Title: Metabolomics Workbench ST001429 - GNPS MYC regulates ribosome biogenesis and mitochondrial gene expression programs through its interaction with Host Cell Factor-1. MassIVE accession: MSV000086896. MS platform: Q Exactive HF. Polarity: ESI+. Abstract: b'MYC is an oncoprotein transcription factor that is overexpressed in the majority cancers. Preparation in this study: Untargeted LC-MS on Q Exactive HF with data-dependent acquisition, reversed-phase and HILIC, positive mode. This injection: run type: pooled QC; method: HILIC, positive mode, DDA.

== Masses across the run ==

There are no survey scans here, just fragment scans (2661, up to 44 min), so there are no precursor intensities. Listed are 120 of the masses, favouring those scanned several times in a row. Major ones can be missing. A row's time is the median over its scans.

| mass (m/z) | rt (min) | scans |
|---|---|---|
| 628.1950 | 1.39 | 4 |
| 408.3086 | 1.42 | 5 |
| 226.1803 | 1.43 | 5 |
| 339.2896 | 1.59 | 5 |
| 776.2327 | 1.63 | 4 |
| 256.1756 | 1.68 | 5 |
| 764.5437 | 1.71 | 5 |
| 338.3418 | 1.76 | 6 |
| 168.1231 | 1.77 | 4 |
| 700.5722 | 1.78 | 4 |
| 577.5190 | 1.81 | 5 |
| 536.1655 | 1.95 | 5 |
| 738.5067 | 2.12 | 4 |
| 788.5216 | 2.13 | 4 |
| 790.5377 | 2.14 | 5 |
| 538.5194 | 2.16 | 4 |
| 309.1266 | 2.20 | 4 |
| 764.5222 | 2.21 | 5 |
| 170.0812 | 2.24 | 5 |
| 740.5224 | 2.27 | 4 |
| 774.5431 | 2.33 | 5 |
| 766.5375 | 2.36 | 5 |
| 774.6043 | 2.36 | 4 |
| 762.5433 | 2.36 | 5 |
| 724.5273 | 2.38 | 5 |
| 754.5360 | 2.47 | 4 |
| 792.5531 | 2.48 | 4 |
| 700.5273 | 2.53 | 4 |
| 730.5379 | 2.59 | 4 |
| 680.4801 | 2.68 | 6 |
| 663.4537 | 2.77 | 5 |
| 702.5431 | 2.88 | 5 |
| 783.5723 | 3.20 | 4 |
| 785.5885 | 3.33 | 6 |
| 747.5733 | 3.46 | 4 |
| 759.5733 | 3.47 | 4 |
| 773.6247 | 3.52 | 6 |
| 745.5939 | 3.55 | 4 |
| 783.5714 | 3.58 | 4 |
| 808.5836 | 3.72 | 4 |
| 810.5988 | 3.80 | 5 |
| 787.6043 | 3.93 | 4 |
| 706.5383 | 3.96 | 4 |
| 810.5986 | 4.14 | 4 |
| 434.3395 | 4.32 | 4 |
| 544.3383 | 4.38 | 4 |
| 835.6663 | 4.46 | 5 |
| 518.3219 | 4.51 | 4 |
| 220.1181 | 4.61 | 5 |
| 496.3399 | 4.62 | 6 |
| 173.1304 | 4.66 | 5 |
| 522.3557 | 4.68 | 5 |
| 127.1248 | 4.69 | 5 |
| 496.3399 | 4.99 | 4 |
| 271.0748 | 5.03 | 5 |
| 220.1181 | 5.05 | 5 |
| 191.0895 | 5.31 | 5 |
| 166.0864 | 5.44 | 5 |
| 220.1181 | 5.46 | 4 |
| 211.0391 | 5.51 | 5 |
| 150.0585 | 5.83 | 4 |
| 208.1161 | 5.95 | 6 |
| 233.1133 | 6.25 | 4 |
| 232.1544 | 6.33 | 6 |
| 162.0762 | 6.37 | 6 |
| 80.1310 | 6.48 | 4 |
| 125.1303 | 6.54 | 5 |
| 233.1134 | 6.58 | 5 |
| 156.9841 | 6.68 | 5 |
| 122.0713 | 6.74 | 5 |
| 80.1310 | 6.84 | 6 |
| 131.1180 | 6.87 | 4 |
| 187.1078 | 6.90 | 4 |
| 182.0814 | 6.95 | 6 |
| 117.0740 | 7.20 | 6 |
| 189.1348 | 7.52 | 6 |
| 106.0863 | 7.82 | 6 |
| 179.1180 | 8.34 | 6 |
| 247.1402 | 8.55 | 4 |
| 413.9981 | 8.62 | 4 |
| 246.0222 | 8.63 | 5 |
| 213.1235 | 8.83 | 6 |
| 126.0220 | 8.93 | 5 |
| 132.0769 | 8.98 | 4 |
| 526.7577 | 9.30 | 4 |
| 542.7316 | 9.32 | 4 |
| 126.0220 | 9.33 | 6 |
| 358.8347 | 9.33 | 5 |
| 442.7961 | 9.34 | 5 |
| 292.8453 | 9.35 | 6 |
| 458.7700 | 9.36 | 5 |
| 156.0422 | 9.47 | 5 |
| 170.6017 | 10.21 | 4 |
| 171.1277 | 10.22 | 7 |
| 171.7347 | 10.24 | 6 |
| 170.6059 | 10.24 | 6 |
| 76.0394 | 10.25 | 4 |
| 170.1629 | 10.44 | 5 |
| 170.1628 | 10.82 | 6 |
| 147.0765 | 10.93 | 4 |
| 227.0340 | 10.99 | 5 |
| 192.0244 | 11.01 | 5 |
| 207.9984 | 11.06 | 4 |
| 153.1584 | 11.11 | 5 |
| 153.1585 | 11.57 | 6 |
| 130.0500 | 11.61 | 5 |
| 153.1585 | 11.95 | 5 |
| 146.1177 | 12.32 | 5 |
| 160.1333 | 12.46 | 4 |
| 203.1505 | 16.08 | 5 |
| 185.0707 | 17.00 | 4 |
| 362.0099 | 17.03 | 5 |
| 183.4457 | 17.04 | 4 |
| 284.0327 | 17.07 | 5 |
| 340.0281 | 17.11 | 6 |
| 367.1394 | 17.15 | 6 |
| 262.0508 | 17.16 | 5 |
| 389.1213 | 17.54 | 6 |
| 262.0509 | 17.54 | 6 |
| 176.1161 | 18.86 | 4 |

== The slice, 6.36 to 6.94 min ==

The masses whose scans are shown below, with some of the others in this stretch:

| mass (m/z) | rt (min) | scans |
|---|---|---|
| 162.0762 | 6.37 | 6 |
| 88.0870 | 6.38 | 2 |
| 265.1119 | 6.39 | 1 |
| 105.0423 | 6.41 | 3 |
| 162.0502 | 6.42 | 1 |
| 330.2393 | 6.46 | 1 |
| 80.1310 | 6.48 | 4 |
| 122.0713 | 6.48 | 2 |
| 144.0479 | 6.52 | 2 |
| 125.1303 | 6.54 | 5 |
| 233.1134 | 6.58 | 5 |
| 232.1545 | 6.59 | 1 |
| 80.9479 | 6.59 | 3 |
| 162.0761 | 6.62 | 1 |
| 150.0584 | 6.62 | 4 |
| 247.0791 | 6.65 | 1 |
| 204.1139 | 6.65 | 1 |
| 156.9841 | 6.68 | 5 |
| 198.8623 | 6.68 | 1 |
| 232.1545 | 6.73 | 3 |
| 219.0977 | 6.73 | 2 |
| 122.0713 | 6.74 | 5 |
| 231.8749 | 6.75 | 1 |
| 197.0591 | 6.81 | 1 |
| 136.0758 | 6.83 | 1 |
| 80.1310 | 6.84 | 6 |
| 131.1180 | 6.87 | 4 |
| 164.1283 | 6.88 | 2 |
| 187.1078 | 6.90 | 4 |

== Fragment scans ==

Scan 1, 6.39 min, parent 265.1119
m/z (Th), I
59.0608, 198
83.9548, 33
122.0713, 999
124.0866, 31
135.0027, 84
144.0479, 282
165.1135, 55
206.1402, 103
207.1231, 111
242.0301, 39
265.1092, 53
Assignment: The ion is C12H17N4OS+. Class: Diazines.
Assigned peaks: m/z 59.0608 C2H7N2+ | m/z 122.0713 C6H8N3+ | m/z 144.0479 C6H10NOS+ | m/z 165.1135 C8H13N4+ | m/z 265.1092 C12H17N4OS+ (precursor)

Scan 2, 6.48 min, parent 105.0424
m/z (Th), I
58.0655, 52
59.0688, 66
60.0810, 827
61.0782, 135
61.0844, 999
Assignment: Unassigned.

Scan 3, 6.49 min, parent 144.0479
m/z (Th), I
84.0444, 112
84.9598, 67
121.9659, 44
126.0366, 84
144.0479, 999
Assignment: C6H10NOS+; most likely C6H9NOS as [M+H]+. No structure assigned.
Assigned peaks: m/z 84.0444 C4H6NO+ | m/z 126.0366 C6H8NS+ | m/z 144.0479 C6H10NOS+ (precursor)
Ranked candidates for C6H9NOS [M+H]+: CC(=O)C1=CSCCN1: 39% | 1-(2-methylaziridin-1-yl)-2-sulfanylprop-2-en-1-one, C=C(S)C(=O)N1CC1C: 6% | cepham, O=C1CC2SCCCN12: 5% | none of these: 50%

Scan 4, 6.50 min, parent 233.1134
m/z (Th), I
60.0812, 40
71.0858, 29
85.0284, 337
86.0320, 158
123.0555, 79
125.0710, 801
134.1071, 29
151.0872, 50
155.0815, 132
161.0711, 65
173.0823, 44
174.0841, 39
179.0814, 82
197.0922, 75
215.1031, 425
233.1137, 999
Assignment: C9H17N2O5+; most likely C9H16N2O5 as [M+H]+. No structure assigned. Class: Azoles.
Assigned peaks: m/z 60.0812 C3H10N+ | m/z 85.0284 C4H5O2+ | m/z 123.0555 C6H7N2O+ | m/z 125.0710 C6H9N2O+ | m/z 151.0872 C8H11N2O+ | m/z 155.0815 C7H11N2O2+ | m/z 161.0711 C9H9N2O+ | m/z 179.0814 C9H11N2O2+ | m/z 197.0922 C9H13N2O3+ | m/z 215.1031 C9H15N2O4+ | m/z 233.1137 C9H17N2O5+ (precursor)
Ranked candidates for C9H16N2O5 [M+H]+: CC(O)c1ncc(C(O)C(O)C(O)CO)[nH]1: 14% | Cc1ncc(C(O)C(O)C(O)C(O)CO)[nH]1 (in silico): 7% | OCC(O)C(O)C(O)C(O)Cc1cnc[nH]1 (in silico): 7% | none of these: 72%

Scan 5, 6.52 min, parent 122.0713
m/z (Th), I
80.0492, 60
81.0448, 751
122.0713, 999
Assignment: The ion is C6H8N3+.
Assigned peaks: m/z 80.0492 C5H6N+ | m/z 81.0448 C4H5N2+ | m/z 122.0713 C6H8N3+ (precursor)

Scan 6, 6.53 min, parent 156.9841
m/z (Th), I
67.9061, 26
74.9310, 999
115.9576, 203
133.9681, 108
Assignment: Likely inorganic or metal-containing ion.

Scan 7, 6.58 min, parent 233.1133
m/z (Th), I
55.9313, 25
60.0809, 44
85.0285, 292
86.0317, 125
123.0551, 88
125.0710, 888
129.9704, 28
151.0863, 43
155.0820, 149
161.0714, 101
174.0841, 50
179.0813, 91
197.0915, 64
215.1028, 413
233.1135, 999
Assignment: C9H17N2O5+; most likely C9H16N2O5 as [M+H]+. No structure assigned. Class: Azoles.
Assigned peaks: m/z 60.0809 C3H10N+ | m/z 85.0285 C4H5O2+ | m/z 123.0551 C6H7N2O+ | m/z 125.0710 C6H9N2O+ | m/z 151.0863 C8H11N2O+ | m/z 155.0820 C7H11N2O2+ | m/z 161.0714 C9H9N2O+ | m/z 179.0813 C9H11N2O2+ | m/z 197.0915 C9H13N2O3+ | m/z 215.1028 C9H15N2O4+ | m/z 233.1135 C9H17N2O5+ (precursor)
Ranked candidates for C9H16N2O5 [M+H]+: CC(O)c1ncc(C(O)C(O)C(O)CO)[nH]1: 14% | Cc1ncc(C(O)C(O)C(O)C(O)CO)[nH]1 (in silico): 7% | OCC(O)C(O)C(O)C(O)Cc1cnc[nH]1 (in silico): 7% | none of these: 72%

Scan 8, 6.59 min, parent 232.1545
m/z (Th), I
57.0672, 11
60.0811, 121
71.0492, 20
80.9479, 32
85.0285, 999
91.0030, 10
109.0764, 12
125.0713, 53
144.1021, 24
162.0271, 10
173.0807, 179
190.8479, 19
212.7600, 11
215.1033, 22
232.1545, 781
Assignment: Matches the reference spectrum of CAR 4:0: C11H22NO4, ion [M]+. Class: acylcarnitine.
Assigned peaks: m/z 60.0811 C3H10N+ | m/z 71.0492 C4H7O+ | m/z 85.0285 C4H5O2+ | m/z 144.1021 C7H14NO2+ | m/z 173.0807 C8H13O4+ | m/z 232.1545 C11H22NO4+ (precursor)

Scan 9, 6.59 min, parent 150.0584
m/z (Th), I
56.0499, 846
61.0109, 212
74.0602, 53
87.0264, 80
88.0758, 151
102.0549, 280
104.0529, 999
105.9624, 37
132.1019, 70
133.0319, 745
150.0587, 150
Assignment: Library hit: Methionine; C5H11NO2S; [M+H]+; CSCCC(N)C(=O)O. Stereochemistry is not determined. (Carboxylic acids and derivatives).
Assigned peaks: m/z 56.0499 C3H6N+ | m/z 61.0109 C2H5S+ | m/z 74.0602 C3H8NO+ | m/z 87.0264 C4H7S+ | m/z 102.0549 C4H8NO2+ | m/z 104.0529 C4H10NS+ | m/z 133.0319 C5H9O2S+ | m/z 150.0587 C5H12NO2S+ (precursor)

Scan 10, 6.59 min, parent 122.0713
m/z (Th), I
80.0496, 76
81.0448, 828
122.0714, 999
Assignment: The ion is C6H8N3+.
Assigned peaks: m/z 80.0496 C5H6N+ | m/z 81.0448 C4H5N2+ | m/z 122.0714 C6H8N3+ (precursor)

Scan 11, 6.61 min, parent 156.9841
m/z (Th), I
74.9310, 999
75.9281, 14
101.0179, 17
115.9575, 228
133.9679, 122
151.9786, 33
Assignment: Likely inorganic or metal-containing ion.

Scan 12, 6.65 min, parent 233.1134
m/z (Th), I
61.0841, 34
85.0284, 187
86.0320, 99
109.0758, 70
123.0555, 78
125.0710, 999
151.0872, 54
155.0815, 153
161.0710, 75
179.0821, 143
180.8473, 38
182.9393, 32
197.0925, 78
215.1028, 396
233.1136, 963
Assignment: C9H17N2O5+; most likely C9H16N2O5 as [M+H]+. No structure assigned. Class: Azoles.
Assigned peaks: m/z 85.0284 C4H5O2+ | m/z 109.0758 C6H9N2+ | m/z 123.0555 C6H7N2O+ | m/z 125.0710 C6H9N2O+ | m/z 151.0872 C8H11N2O+ | m/z 155.0815 C7H11N2O2+ | m/z 161.0710 C9H9N2O+ | m/z 179.0821 C9H11N2O2+ | m/z 197.0925 C9H13N2O3+ | m/z 215.1028 C9H15N2O4+ | m/z 233.1136 C9H17N2O5+ (precursor)
Ranked candidates for C9H16N2O5 [M+H]+: CC(O)c1ncc(C(O)C(O)C(O)CO)[nH]1: 14% | Cc1ncc(C(O)C(O)C(O)C(O)CO)[nH]1 (in silico): 7% | OCC(O)C(O)C(O)C(O)Cc1cnc[nH]1 (in silico): 7% | none of these: 72%

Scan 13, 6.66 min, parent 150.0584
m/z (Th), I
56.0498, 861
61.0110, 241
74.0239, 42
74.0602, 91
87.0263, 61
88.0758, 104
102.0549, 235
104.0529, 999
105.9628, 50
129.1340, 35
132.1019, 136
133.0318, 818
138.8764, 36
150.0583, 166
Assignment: C5H11NO2S, seen as [M+H]+. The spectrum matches Methionine, CSCCC(N)C(=O)O (MSI level 2). Regioisomers cannot be ruled out by MS2. Compound class: Organic acids and derivatives / Carboxylic acids and derivatives.
Assigned peaks: m/z 56.0498 C3H6N+ | m/z 61.0110 C2H5S+ | m/z 74.0239 C2H4NO2+ | m/z 74.0602 C3H8NO+ | m/z 87.0263 C4H7S+ | m/z 102.0549 C4H8NO2+ | m/z 104.0529 C4H10NS+ | m/z 133.0318 C5H9O2S+ | m/z 150.0583 C5H12NO2S+ (precursor)

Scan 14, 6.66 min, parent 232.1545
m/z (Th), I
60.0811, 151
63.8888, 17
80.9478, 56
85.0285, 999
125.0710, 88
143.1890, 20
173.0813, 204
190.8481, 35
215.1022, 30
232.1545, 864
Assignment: Lipid: CAR 4:0 (C11H21NO4, [M+H]+). The spectrum gives chain length, not branching or attachment site.
Assigned peaks: m/z 60.0811 C3H10N+ | m/z 85.0285 C4H5O2+ | m/z 173.0813 C8H13O4+ | m/z 232.1545 C11H22NO4+ (precursor)

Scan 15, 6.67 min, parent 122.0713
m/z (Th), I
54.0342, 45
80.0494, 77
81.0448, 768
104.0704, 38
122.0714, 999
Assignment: The ion is C6H8N3+.
Assigned peaks: m/z 54.0342 C3H4N+ | m/z 80.0494 C5H6N+ | m/z 81.0448 C4H5N2+ | m/z 122.0714 C6H8N3+ (precursor)

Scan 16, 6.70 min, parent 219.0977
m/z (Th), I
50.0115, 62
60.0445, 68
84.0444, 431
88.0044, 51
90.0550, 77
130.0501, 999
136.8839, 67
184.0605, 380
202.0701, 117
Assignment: C8H15N2O5+; most likely C8H14N2O5 as [M+H]+. No structure assigned. Class: Carboxylic acids and derivatives.
Assigned peaks: m/z 60.0445 C2H6NO+ | m/z 84.0444 C4H6NO+ | m/z 90.0550 C3H8NO2+ | m/z 130.0501 C5H8NO3+ | m/z 184.0605 C8H10NO4+
Ranked candidates for C8H14N2O5 [M+H]+: N-lactoylglutamine, CC(O)C(=O)NC(CCC(N)=O)C(=O)O: 49% | none of these: 51%

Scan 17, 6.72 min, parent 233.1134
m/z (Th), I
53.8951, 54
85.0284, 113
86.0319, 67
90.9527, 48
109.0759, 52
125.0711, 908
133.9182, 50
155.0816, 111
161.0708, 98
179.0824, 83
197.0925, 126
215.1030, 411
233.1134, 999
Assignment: C9H17N2O5+; most likely C9H16N2O5 as [M+H]+. No structure assigned.
Assigned peaks: m/z 85.0284 C4H5O2+ | m/z 109.0759 C6H9N2+ | m/z 125.0711 C6H9N2O+ | m/z 155.0816 C7H11N2O2+ | m/z 161.0708 C9H9N2O+ | m/z 179.0824 C9H11N2O2+ | m/z 197.0925 C9H13N2O3+ | m/z 215.1030 C9H15N2O4+ | m/z 233.1134 C9H17N2O5+ (precursor)
Ranked candidates for C9H16N2O5 [M+H]+: CC(O)c1ncc(C(O)C(O)C(O)CO)[nH]1: 14% | Cc1ncc(C(O)C(O)C(O)C(O)CO)[nH]1 (in silico): 7% | OCC(O)C(O)C(O)C(O)Cc1cnc[nH]1 (in silico): 7% | none of these: 72%

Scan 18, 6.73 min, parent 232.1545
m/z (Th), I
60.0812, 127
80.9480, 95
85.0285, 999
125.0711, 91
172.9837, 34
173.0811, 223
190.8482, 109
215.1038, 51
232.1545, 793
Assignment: CAR 4:0, C11H21NO4, [M+H]+; acylcarnitine by its class-specific fragments.
Assigned peaks: m/z 60.0812 C3H10N+ | m/z 85.0285 C4H5O2+ | m/z 173.0811 C8H13O4+ | m/z 232.1545 C11H22NO4+ (precursor)

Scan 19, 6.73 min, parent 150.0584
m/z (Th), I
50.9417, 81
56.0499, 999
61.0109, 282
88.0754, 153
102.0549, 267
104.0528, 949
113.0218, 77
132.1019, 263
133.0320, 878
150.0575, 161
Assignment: [M+H]+ of Methionine (C5H11NO2S); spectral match. C(CSC)C(N)C(=O)O. (Carboxylic acids and derivatives).
Assigned peaks: m/z 56.0499 C3H6N+ | m/z 61.0109 C2H5S+ | m/z 102.0549 C4H8NO2+ | m/z 104.0528 C4H10NS+ | m/z 133.0320 C5H9O2S+ | m/z 150.0575 C5H12NO2S+ (precursor)

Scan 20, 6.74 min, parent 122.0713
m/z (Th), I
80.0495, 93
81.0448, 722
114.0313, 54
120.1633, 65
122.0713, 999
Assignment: The ion is C6H8N3+.
Assigned peaks: m/z 80.0495 C5H6N+ | m/z 81.0448 C4H5N2+ | m/z 122.0713 C6H8N3+ (precursor)

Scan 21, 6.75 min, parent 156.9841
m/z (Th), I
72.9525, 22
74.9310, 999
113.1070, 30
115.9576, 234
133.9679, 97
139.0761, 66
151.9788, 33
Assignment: Likely inorganic or metal-containing ion.

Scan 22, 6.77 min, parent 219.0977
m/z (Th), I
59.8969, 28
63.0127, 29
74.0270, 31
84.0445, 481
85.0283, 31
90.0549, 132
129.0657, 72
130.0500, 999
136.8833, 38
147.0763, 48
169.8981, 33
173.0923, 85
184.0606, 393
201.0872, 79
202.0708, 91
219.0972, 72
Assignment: C8H15N2O5+; most likely C8H14N2O5 as [M+H]+. No structure assigned. Class: Carboxylic acids and derivatives.
Assigned peaks: m/z 84.0445 C4H6NO+ | m/z 90.0549 C3H8NO2+ | m/z 129.0657 C5H9N2O2+ | m/z 130.0500 C5H8NO3+ | m/z 147.0763 C5H11N2O3+ | m/z 173.0923 C7H13N2O3+ | m/z 184.0606 C8H10NO4+ | m/z 201.0872 C8H13N2O4+ | m/z 202.0708 C8H12NO5+ | m/z 219.0972 C8H15N2O5+ (precursor)
Ranked candidates for C8H14N2O5 [M+H]+: N-lactoylglutamine, CC(O)C(=O)NC(CCC(N)=O)C(=O)O: 49% | none of these: 51%

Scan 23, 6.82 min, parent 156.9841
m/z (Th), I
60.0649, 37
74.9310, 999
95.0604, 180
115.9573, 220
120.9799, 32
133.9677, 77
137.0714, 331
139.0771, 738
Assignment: Likely inorganic or metal-containing ion. A better scan would help confirm this.

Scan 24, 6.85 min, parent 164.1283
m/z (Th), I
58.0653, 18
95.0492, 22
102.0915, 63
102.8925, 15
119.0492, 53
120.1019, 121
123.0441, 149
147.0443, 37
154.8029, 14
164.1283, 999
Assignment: Tentative composition C7H18NO3+.

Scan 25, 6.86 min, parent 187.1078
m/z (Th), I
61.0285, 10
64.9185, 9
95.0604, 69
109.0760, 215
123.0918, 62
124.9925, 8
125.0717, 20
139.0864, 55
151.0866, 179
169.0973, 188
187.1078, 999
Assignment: C8H15N2O3+; most likely C8H14N2O3 as [M+H]+. No structure assigned. Class: Azoles.
Assigned peaks: m/z 61.0285 C2H5O2+ | m/z 95.0604 C5H7N2+ | m/z 109.0760 C6H9N2+ | m/z 123.0918 C7H11N2+ | m/z 125.0717 C6H9N2O+ | m/z 139.0864 C7H11N2O+ | m/z 151.0866 C8H11N2O+ | m/z 169.0973 C8H13N2O2+ | m/z 187.1078 C8H15N2O3+ (precursor)

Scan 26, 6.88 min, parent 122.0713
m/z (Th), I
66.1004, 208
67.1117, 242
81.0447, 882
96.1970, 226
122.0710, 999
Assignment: The ion is C6H8N3+. A better scan would help confirm this.
Assigned peaks: m/z 81.0447 C4H5N2+ | m/z 122.0710 C6H8N3+ (precursor)

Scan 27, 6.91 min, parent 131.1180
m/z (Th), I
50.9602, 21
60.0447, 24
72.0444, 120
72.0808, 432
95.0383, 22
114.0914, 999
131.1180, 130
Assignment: Best structure, with high confidence: N-acetylputrescine, CC(=O)NCCCCN (C6H14N2O, [M+H]+). Class: Carboximidic acids and derivatives.
Assigned peaks: m/z 72.0444 C3H6NO+ | m/z 72.0808 C4H10N+ from *CCCCN | m/z 114.0914 C6H12NO+ | m/z 131.1180 C6H15N2O+ (precursor)
Ranked candidates for C6H14N2O [M+H]+: N-acetylputrescine, CC(=O)NCCCCN: 100% | none of these: 0%

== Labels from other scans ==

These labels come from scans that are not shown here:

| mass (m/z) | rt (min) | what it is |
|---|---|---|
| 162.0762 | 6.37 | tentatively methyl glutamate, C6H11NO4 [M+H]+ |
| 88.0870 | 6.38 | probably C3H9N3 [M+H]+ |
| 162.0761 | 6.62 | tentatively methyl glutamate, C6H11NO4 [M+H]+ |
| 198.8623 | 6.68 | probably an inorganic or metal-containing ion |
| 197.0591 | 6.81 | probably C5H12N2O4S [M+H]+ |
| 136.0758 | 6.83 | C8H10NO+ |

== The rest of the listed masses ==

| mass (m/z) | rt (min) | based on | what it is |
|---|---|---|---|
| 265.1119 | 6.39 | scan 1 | C12H17N4OS+ |
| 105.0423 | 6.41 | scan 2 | no label |
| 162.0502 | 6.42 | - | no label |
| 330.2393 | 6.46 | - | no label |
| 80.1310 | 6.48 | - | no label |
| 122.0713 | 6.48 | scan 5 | C6H8N3+ |
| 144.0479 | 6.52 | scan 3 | probably C6H9NOS [M+H]+ |
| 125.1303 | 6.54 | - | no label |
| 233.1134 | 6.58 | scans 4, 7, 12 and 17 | probably C9H16N2O5 [M+H]+ |
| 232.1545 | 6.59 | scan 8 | putatively CAR 4:0, C11H22NO4 [M]+ |
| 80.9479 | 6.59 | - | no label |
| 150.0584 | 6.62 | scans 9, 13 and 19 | putatively Methionine, C5H11NO2S [M+H]+ |
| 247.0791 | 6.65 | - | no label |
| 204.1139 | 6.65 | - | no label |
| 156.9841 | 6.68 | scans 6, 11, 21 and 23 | probably an inorganic or metal-containing ion |
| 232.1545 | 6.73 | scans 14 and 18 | CAR 4:0, C11H21NO4 [M+H]+ |
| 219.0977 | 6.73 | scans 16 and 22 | probably C8H14N2O5 [M+H]+ |
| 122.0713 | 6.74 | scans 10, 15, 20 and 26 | C6H8N3+ |
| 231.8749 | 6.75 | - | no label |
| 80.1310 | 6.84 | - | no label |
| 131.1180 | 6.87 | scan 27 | N-acetylputrescine, C6H14N2O [M+H]+ |
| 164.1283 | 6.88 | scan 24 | tentatively C7H18NO3+ |
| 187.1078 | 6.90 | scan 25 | probably C8H14N2O3 [M+H]+ |